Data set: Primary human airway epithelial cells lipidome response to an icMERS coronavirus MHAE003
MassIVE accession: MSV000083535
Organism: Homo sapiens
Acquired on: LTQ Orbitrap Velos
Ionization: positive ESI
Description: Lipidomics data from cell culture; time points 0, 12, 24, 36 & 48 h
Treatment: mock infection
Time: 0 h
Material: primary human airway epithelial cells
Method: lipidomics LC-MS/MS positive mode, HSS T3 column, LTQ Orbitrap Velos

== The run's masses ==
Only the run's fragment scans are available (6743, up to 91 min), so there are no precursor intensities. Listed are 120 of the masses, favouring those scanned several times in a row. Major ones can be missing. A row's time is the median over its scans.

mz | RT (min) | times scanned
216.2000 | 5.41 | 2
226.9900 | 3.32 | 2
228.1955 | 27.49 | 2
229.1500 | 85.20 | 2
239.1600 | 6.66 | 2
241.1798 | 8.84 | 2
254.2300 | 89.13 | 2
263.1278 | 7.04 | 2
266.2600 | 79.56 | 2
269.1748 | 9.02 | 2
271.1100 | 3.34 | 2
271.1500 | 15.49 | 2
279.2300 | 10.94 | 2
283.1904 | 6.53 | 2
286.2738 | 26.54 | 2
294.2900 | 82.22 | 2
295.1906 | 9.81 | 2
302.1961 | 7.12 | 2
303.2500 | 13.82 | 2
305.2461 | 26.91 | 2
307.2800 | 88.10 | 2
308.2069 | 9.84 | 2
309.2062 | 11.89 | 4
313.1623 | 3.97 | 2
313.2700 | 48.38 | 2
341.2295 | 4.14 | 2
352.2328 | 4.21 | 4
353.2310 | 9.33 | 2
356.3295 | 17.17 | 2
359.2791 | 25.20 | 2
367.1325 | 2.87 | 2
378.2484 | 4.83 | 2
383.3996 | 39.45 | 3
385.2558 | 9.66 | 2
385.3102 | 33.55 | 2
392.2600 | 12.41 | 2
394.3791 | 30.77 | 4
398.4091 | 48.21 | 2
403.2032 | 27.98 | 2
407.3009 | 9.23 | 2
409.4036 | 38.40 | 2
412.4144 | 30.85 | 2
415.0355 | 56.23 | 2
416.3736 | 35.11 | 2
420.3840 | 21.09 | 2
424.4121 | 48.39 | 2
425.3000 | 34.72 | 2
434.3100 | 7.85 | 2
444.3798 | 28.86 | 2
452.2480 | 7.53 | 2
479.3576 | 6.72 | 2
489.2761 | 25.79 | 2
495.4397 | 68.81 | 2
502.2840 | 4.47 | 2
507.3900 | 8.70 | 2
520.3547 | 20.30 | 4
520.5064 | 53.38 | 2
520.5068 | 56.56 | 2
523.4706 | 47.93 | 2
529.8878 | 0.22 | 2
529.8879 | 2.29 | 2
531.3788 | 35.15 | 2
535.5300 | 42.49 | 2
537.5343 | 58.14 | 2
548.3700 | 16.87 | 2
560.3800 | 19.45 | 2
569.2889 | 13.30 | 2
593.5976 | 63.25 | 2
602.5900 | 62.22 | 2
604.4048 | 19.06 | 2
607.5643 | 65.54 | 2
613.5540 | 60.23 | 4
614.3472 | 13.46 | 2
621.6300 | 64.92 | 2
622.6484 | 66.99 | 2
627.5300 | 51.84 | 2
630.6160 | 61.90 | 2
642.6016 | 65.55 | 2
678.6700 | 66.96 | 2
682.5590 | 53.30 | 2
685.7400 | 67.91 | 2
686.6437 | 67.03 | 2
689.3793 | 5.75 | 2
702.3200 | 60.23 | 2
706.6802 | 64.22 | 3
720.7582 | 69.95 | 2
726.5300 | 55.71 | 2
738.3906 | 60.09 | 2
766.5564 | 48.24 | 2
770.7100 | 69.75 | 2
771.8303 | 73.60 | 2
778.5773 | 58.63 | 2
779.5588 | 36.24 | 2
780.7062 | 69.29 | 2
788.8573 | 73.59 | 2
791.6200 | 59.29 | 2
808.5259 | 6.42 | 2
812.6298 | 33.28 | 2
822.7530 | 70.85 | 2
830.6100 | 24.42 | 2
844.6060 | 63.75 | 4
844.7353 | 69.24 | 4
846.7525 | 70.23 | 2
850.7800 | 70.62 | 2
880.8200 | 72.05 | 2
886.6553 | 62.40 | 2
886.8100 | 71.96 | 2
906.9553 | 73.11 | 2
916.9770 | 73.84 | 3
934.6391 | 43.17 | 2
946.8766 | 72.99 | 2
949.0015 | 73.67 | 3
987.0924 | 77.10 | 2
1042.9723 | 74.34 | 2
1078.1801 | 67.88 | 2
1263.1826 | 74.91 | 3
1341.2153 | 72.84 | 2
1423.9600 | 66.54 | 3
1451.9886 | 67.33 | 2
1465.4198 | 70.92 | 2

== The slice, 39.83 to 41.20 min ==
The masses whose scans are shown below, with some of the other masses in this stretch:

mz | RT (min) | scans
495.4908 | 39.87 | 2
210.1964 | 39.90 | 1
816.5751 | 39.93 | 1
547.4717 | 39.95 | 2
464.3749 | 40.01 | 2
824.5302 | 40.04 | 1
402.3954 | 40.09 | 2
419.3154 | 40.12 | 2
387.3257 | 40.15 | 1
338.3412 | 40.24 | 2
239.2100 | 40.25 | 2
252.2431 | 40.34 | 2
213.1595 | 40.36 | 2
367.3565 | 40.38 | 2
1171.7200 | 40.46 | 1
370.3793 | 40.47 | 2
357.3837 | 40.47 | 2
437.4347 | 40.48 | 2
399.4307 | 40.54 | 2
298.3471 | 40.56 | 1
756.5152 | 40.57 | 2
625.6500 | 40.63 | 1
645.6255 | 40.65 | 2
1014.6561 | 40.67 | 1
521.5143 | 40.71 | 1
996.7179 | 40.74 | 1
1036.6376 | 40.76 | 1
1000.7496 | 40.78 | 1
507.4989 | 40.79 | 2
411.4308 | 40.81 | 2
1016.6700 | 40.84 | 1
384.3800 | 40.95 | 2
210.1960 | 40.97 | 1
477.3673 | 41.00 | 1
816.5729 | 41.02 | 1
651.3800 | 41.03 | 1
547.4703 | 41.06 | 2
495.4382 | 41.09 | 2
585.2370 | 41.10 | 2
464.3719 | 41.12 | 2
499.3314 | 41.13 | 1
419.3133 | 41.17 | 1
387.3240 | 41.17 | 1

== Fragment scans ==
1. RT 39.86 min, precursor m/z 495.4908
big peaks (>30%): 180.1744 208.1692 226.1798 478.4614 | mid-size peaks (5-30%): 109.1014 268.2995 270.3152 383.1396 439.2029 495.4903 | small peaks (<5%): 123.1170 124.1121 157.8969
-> Composition C31H63N2O2+; not identified further.
Annotated peaks:
- 109.1014 = C8H13+
- 123.1170 = C9H15+
- 124.1121 = C8H14N+
- 180.1744 = C12H22N+
- 208.1692 = C13H22NO+
- 226.1798 = C13H24NO2+
- 268.2995 = C18H38N+
- 270.3152 = C18H40N+
- 478.4614 = C31H60NO2+
- 495.4903 = C31H63N2O2+ precursor

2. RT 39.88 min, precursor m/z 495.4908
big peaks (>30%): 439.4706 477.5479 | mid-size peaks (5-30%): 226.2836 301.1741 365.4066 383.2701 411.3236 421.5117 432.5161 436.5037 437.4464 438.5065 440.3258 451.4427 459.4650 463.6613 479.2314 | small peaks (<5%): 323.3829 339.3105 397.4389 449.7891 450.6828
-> Composition C31H63N2O2+; not identified further. This scan alone may not settle the call.

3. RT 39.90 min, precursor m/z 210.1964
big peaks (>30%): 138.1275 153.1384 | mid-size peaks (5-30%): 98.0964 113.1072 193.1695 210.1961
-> Likely formula C12H23N3 ([M+H]+, ion C12H24N3+).
Annotated peaks:
- 98.0964 = C6H12N+
- 113.1072 = C6H13N2+
- 138.1275 = C9H16N+
- 153.1384 = C9H17N2+
- 193.1695 = C12H21N2+
- 210.1961 = C12H24N3+ precursor

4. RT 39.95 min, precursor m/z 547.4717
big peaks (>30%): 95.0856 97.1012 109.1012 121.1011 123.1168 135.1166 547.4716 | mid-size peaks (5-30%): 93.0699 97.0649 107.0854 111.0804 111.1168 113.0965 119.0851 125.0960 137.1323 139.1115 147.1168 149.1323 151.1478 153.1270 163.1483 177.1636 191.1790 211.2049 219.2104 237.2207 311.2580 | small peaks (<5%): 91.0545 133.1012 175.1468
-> Likely formula C35H64O5 ([M+H-H2O]+, ion C35H63O4+). Class: Glycerolipids.
Annotated peaks:
- 91.0545 = C7H7+
- 93.0699 = C7H9+
- 95.0856 = C7H11+
- 97.0649 = C6H9O+
- 97.1012 = C7H13+
- 107.0854 = C8H11+
- 109.1012 = C8H13+
- 111.0804 = C7H11O+
- 111.1168 = C8H15+
- 113.0965 = C7H13O+
- 119.0851 = C9H11+
- 121.1011 = C9H13+
- 123.1168 = C9H15+
- 125.0960 = C8H13O+
- 133.1012 = C10H13+
- 135.1166 = C10H15+
- 137.1323 = C10H17+
- 139.1115 = C9H15O+
- 147.1168 = C11H15+
- 149.1323 = C11H17+
- 151.1478 = C11H19+
- 153.1270 = C10H17O+
- 163.1483 = C12H19+
- 177.1636 = C13H21+
- 191.1790 = C14H23+
- 211.2049 = C14H27O+
- 219.2104 = C16H27+
- 237.2207 = C16H29O+
- 311.2580 = C19H35O3+
- 547.4716 = C35H63O4+ precursor

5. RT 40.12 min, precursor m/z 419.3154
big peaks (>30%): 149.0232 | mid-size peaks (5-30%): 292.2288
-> Composition C26H43O4+; not identified further. Class: Benzene and substituted derivatives.
Possible structures for C26H42O4 [M+H]+ (probability):
- 19% Diisononyl phthalate, CC(C)CCCCCCOC(=O)c1ccccc1C(=O)OCCCCCCC(C)C
- 9% CCCCC(C)COC(=O)c1ccccc1C(=O)OCCC(C)CC(C)CCCC
- 7% Dinonyl phthalate, CCCCCCCCCOC(=O)c1ccccc1C(=O)OCCCCCCCCC
- 6% Octyl decyl phthalate, CCCCCCCCCCOC(=O)c1ccccc1C(=O)OCCCCCCCC
- 59% other
Annotated peaks:
- 149.0232 = C8H5O3+

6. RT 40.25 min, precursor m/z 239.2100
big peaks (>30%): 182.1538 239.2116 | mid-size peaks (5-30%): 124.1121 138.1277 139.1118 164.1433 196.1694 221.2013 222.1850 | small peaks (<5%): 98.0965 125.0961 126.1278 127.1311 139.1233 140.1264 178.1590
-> Composition C14H27N2O+; not identified further.
Annotated peaks:
- 98.0965 = C6H12N+
- 124.1121 = C8H14N+
- 125.0961 = C8H13O+
- 126.1278 = C8H16N+
- 138.1277 = C9H16N+
- 139.1118 = C9H15O+
- 139.1233 = C8H15N2+
- 164.1433 = C11H18N+
- 178.1590 = C12H20N+
- 182.1538 = C11H20NO+
- 196.1694 = C12H22NO+
- 221.2013 = C14H25N2+
- 222.1850 = C14H24NO+
- 239.2116 = C14H27N2O+ precursor

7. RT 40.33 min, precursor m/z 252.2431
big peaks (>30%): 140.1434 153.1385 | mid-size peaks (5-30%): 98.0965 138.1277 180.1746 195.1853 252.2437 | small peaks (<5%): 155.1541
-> Likely formula C15H29N3 ([M+H]+, ion C15H30N3+).
Annotated peaks:
- 98.0965 = C6H12N+
- 138.1277 = C9H16N+
- 140.1434 = C9H18N+
- 153.1385 = C9H17N2+
- 155.1541 = C9H19N2+
- 180.1746 = C12H22N+
- 195.1853 = C12H23N2+
- 252.2437 = C15H30N3+ precursor

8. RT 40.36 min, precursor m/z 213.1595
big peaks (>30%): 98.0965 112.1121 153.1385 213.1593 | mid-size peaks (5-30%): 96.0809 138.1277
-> Likely formula C11H20N2O2 ([M+H]+, ion C11H21N2O2+).
Annotated peaks:
- 96.0809 = C6H10N+
- 98.0965 = C6H12N+
- 112.1121 = C7H14N+
- 138.1277 = C9H16N+
- 153.1385 = C9H17N2+
- 213.1593 = C11H21N2O2+ precursor

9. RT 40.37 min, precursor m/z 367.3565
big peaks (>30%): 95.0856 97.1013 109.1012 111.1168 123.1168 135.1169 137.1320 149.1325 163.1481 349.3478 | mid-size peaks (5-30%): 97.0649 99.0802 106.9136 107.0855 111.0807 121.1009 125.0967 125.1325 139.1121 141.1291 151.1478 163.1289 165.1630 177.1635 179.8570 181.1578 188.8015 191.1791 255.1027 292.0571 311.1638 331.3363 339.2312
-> Likely formula C24H46O2 ([M+H]+, ion C24H47O2+).
Annotated peaks:
- 95.0856 = C7H11+
- 97.0649 = C6H9O+
- 97.1013 = C7H13+
- 99.0802 = C6H11O+
- 107.0855 = C8H11+
- 109.1012 = C8H13+
- 111.0807 = C7H11O+
- 111.1168 = C8H15+
- 121.1009 = C9H13+
- 123.1168 = C9H15+
- 125.0967 = C8H13O+
- 125.1325 = C9H17+
- 135.1169 = C10H15+
- 137.1320 = C10H17+
- 139.1121 = C9H15O+
- 149.1325 = C11H17+
- 151.1478 = C11H19+
- 163.1481 = C12H19+
- 165.1630 = C12H21+
- 177.1635 = C13H21+
- 181.1578 = C12H21O+
- 191.1791 = C14H23+
- 331.3363 = C24H43+
- 349.3478 = C24H45O+

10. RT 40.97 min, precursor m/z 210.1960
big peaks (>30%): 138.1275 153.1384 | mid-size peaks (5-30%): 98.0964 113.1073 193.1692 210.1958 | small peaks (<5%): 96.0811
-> Likely formula C12H23N3 ([M+H]+, ion C12H24N3+).
Annotated peaks:
- 96.0811 = C6H10N+
- 98.0964 = C6H12N+
- 113.1073 = C6H13N2+
- 138.1275 = C9H16N+
- 153.1384 = C9H17N2+
- 193.1692 = C12H21N2+
- 210.1958 = C12H24N3+ precursor

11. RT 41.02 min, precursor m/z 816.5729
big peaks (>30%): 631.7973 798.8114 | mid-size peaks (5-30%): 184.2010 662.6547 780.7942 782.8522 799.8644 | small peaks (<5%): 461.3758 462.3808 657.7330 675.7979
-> Tentative composition C44H83NO10P+. This scan alone may not settle the call. Much of the strong signal is not assigned to this ion.

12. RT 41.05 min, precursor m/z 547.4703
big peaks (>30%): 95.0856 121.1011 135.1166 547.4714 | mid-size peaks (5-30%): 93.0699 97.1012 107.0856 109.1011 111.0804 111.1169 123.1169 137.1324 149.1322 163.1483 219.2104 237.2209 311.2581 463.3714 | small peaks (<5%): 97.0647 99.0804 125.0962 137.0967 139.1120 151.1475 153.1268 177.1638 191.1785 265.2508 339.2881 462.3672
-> Likely formula C35H64O5 ([M+H-H2O]+, ion C35H63O4+). Class: Glycerolipids.
Annotated peaks:
- 93.0699 = C7H9+
- 95.0856 = C7H11+
- 97.0647 = C6H9O+
- 97.1012 = C7H13+
- 99.0804 = C6H11O+
- 107.0856 = C8H11+
- 109.1011 = C8H13+
- 111.0804 = C7H11O+
- 111.1169 = C8H15+
- 121.1011 = C9H13+
- 123.1169 = C9H15+
- 125.0962 = C8H13O+
- 135.1166 = C10H15+
- 137.0967 = C9H13O+
- 137.1324 = C10H17+
- 139.1120 = C9H15O+
- 149.1322 = C11H17+
- 151.1475 = C11H19+
- 153.1268 = C10H17O+
- 163.1483 = C12H19+
- 177.1638 = C13H21+
- 191.1785 = C14H23+
- 219.2104 = C16H27+
- 237.2209 = C16H29O+
- 311.2581 = C19H35O3+
- 339.2881 = C21H39O3+
- 547.4714 = C35H63O4+ precursor

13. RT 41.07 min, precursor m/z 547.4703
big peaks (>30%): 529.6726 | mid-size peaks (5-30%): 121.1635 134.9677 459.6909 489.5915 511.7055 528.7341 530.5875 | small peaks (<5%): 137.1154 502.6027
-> Composition C35H63O4+; not identified further. This scan alone may not settle the call.

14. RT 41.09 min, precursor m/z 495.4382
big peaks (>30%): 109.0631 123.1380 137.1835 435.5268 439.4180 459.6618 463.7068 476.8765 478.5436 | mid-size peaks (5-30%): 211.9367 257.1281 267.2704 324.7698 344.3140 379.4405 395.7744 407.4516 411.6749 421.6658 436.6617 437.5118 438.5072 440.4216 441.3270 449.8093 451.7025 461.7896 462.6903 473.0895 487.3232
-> Composition C31H59O4+; not identified further. This scan alone may not settle the call. Much of the strong signal is not assigned to this ion.

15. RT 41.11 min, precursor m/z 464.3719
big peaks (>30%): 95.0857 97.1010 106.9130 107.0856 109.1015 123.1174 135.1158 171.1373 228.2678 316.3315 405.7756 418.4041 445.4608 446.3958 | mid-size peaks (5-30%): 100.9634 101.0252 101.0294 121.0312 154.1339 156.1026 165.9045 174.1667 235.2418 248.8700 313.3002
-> Composition C28H50NO4+; not identified further.
Annotated peaks:
- 95.0857 = C7H11+
- 97.1010 = C7H13+
- 107.0856 = C8H11+
- 109.1015 = C8H13+
- 123.1174 = C9H15+
- 135.1158 = C10H15+
- 156.1026 = C8H14NO2+
- 171.1373 = C10H19O2+
- 228.2678 = C15H34N+
- 235.2418 = C17H31+

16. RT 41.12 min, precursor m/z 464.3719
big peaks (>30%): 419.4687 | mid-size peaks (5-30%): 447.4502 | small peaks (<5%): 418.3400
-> Composition C28H50NO4+; not identified further. This scan alone may not settle the call. Much of the strong signal is not assigned to this ion.

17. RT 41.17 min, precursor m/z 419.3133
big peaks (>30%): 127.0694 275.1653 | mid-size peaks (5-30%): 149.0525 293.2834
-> Tentative composition C26H43O4+. This scan alone may not settle the call.
Annotated peaks:
- 275.1653 = C17H23O3+
- 293.2834 = C20H37O+

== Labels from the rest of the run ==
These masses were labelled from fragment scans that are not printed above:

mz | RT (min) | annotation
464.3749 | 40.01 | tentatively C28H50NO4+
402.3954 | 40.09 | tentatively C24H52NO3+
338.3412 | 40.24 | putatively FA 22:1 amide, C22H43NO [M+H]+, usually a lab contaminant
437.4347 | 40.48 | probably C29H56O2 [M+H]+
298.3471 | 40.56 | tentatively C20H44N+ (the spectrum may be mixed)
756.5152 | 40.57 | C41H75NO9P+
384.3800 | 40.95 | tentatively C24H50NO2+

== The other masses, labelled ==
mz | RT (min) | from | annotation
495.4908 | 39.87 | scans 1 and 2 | C31H63N2O2+
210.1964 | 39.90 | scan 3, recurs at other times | probably C12H23N3 [M+H]+ (perhaps background, or a peak's tail)
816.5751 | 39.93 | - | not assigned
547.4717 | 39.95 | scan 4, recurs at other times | probably C35H64O5 [M+H-H2O]+ (perhaps background, or a peak's tail)
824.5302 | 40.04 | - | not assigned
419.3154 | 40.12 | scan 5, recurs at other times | C26H43O4+ (perhaps background, or a peak's tail)
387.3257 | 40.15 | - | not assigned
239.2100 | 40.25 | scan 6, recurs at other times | C14H27N2O+ (perhaps background, or a peak's tail)
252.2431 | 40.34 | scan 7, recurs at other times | probably C15H29N3 [M+H]+ (perhaps background, or a peak's tail)
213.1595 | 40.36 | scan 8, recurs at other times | probably C11H20N2O2 [M+H]+ (perhaps background, or a peak's tail)
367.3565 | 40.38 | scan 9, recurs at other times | probably C24H46O2 [M+H]+ (perhaps background, or a peak's tail)
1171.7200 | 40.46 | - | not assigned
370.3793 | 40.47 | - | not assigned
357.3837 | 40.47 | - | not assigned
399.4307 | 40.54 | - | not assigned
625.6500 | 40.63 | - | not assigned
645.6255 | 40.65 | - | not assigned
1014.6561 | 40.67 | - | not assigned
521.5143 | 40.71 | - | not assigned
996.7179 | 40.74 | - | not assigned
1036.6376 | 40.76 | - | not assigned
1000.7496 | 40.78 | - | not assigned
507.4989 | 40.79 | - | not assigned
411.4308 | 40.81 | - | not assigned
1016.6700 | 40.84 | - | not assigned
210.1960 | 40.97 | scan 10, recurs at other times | probably C12H23N3 [M+H]+ (perhaps background, or a peak's tail)
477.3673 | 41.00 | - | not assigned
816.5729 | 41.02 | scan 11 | tentatively C44H83NO10P+ (the spectrum may be mixed)
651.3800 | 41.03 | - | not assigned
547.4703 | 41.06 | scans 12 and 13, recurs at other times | probably C35H64O5 [M+H-H2O]+ (perhaps background, or a peak's tail)
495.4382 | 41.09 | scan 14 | probably C31H59O4+ (the spectrum may be mixed)
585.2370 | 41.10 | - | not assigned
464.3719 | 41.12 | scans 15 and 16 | C28H50NO4+
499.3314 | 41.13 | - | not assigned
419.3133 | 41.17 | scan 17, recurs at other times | tentatively C26H43O4+ (perhaps background, or a peak's tail)
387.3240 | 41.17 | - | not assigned